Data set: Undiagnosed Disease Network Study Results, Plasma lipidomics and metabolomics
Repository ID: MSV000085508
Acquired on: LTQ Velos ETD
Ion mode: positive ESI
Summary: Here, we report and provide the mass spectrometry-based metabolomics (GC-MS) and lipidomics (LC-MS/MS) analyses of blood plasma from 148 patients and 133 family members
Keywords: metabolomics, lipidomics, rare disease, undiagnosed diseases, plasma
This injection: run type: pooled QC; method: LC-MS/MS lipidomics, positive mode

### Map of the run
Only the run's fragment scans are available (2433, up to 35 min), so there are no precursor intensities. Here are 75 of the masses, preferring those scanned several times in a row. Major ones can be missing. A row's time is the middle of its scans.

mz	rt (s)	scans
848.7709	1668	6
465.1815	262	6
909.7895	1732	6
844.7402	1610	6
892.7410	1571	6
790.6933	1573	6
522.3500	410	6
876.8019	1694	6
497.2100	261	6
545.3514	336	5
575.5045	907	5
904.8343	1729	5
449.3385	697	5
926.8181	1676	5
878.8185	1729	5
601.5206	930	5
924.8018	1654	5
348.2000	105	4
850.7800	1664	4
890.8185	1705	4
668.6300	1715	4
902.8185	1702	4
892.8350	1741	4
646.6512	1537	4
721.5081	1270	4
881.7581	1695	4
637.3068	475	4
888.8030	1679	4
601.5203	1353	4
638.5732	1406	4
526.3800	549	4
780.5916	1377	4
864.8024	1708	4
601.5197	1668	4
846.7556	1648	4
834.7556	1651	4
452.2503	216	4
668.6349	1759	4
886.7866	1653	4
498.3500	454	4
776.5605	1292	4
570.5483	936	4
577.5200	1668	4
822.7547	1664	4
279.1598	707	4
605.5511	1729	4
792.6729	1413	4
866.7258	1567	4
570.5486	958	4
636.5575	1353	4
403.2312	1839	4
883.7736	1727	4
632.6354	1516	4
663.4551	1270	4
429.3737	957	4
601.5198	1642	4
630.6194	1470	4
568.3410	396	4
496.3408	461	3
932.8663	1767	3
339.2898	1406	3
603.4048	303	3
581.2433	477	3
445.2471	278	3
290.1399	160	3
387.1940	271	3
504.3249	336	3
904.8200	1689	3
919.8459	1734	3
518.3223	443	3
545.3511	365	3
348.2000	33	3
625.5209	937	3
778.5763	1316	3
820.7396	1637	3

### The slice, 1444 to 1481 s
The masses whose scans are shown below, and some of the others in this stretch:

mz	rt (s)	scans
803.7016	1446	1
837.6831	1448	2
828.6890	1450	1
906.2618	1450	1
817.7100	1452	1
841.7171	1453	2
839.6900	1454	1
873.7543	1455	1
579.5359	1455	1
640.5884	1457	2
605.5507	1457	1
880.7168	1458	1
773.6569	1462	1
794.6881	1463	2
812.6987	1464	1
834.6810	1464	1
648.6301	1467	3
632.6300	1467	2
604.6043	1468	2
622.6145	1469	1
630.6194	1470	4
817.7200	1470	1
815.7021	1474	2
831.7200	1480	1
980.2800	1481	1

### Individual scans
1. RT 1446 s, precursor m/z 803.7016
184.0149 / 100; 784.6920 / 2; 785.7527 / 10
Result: Tentative composition C46H96N2O6P+. This scan alone may not settle the call.

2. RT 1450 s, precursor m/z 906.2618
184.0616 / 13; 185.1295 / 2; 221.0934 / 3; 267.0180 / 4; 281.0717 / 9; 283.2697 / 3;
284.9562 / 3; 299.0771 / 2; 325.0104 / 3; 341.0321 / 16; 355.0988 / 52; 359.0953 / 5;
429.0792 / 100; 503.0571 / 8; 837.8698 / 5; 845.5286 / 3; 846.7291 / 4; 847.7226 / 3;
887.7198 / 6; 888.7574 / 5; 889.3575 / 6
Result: Likely siloxane background ion. This scan alone may not settle the call.

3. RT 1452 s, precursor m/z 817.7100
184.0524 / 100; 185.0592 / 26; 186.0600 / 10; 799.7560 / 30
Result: Tentative composition C47H96N2O6P+. What was isolated is the M+2 isotope of that ion.

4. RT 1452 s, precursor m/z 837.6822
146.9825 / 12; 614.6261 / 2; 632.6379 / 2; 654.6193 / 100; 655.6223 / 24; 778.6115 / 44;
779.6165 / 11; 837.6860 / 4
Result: Ion C47H95N2NaO6P+, likely [M+Na]+ of C47H95N2O6P; structure open. Likely class: Sphingolipids.
Peak formulas, by exact mass:
- 146.9825: C2H5NaO4P+
- 778.6115: C44H86NNaO6P+ (C3H9N lost)
- 837.6860: precursor

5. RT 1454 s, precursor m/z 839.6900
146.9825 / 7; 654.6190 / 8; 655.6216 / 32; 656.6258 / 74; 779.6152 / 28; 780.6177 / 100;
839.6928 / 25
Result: Composition C47H95N2NaO6P+; not identified further. Likely class: Sphingolipids. What was isolated is the M+2 isotope of that ion.

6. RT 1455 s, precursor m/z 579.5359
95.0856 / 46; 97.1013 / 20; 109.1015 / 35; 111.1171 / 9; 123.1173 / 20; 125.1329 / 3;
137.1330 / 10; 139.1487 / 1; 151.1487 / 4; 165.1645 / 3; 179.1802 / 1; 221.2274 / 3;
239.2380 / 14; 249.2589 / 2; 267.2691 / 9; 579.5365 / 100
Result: Composition C37H71O4+; not identified further. Likely class: Glycerolipids.
Peak formulas, by exact mass:
- 95.0856: C7H11+
- 97.1013: C7H13+
- 109.1015: C8H13+
- 111.1171: C8H15+
- 123.1173: C9H15+
- 125.1329: C9H17+
- 137.1330: C10H17+
- 151.1487: C11H19+
- 165.1645: C12H21+
- 221.2274: C16H29+
- 239.2380: C16H31O+
- 249.2589: C18H33+
- 267.2691: C18H35O+
- 579.5365: precursor

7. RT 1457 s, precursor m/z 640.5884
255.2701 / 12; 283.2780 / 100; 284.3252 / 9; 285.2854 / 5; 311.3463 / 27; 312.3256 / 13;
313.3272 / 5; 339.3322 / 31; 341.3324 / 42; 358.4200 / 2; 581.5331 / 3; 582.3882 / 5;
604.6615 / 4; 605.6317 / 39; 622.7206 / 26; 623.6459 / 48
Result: Tentative composition C39H78NO5+. Some main peaks are unassigned, so the spectrum may be mixed.

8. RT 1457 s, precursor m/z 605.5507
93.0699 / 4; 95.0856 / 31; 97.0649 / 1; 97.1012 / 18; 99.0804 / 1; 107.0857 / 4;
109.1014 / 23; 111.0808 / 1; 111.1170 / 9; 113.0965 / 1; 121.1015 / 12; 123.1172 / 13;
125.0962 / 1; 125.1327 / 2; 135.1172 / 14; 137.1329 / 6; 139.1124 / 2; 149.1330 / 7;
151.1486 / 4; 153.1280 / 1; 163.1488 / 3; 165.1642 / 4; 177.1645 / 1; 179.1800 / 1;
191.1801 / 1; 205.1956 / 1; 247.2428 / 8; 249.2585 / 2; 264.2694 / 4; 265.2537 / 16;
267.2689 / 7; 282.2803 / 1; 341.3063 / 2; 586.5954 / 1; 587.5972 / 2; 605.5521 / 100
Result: Composition C39H73O4+; not identified further. Likely class: Glycerolipids.
Peak formulas, by exact mass:
- 93.0699: C7H9+
- 95.0856: C7H11+
- 97.1012: C7H13+
- 107.0857: C8H11+
- 109.1014: C8H13+
- 111.1170: C8H15+
- 121.1015: C9H13+
- 123.1172: C9H15+
- 125.1327: C9H17+
- 135.1172: C10H15+
- 137.1329: C10H17+
- 139.1124: C9H15O+
- 149.1330: C11H17+
- 151.1486: C11H19+
- 153.1280: C10H17O+
- 163.1488: C12H19+
- 165.1642: C12H21+
- 247.2428: C18H31+
- 249.2585: C18H33+
- 265.2537: C18H33O+
- 267.2689: C18H35O+
- 341.3063: C21H41O3+
- 605.5521: precursor

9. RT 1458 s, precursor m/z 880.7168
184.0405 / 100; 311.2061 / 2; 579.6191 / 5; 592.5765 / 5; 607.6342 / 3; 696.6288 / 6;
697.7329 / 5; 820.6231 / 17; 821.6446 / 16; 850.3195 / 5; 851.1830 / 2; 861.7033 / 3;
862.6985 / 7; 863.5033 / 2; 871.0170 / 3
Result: Probably PC O-44:4, C52H98NO7P, as [M+H]+. This scan alone may not settle the call.
Peak formulas, by exact mass:
- 184.0405: C11H6NO2+
- 696.6288: C46H82NO3+
- 821.6446: C49H90O7P+ (C3H9N lost)

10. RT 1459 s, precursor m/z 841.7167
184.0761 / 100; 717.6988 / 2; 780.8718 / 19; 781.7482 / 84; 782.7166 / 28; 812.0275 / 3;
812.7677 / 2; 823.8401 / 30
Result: Composition C49H98N2O6P+; not identified further. This scan alone may not settle the call.

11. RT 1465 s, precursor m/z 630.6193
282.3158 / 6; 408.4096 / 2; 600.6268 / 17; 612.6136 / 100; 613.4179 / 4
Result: Tentative composition C42H80NO2+. This scan alone may not settle the call.

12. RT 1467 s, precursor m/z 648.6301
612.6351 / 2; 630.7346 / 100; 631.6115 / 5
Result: Tentative composition C42H82NO3+. Some main peaks are unassigned, so the spectrum may be mixed.

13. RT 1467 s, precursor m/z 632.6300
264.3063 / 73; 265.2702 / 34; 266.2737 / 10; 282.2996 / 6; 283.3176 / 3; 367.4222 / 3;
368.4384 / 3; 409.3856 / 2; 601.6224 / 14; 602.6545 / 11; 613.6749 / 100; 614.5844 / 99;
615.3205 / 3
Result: Likely inorganic or metal-containing ion. This scan alone may not settle the call.

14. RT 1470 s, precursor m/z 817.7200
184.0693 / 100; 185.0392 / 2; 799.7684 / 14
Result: Tentative composition C47H98N2O6P+. This scan alone may not settle the call.

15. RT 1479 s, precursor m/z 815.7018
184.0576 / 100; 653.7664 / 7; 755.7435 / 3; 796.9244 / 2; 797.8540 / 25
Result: Tentative composition C47H96N2O6P+. Some main peaks are unassigned, so the spectrum may be mixed.

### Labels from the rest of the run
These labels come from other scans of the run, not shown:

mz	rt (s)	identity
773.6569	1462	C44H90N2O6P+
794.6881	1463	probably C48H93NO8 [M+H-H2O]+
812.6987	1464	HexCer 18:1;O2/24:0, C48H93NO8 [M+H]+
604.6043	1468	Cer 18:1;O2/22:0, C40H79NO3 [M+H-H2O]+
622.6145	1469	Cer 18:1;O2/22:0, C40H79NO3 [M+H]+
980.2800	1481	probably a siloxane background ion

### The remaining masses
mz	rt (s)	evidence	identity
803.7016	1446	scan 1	tentatively C46H96N2O6P+
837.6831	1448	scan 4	probably C47H95N2O6P [M+Na]+
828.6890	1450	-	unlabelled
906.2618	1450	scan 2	probably a siloxane background ion
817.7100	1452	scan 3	perhaps an isotope peak of C47H96N2O6P+
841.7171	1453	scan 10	probably C49H98N2O6P+
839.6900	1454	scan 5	perhaps an isotope peak of C47H95N2NaO6P+
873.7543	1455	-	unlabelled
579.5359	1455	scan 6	C37H71O4+
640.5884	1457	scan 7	tentatively C39H78NO5+ (the spectrum may be mixed)
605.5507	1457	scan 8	C39H73O4+
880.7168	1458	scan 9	likely PC O-44:4, C52H98NO7P [M+H]+
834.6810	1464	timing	probably [M+Na]+ of the molecule that gives 812.6987 (HexCer 18:1;O2/24:0)
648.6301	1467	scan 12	tentatively C42H82NO3+ (the spectrum may be mixed)
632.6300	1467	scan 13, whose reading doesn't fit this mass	unlabelled
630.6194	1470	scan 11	tentatively C42H80NO2+
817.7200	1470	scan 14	tentatively C47H98N2O6P+
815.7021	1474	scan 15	tentatively C47H96N2O6P+ (the spectrum may be mixed)
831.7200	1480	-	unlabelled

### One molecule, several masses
- At 1464 s, 2 masses probably come from one molecule, HexCer 18:1;O2/24:0 (C48H93NO8): 812.6987 [M+H]+ and 834.6810 [M+Na]+.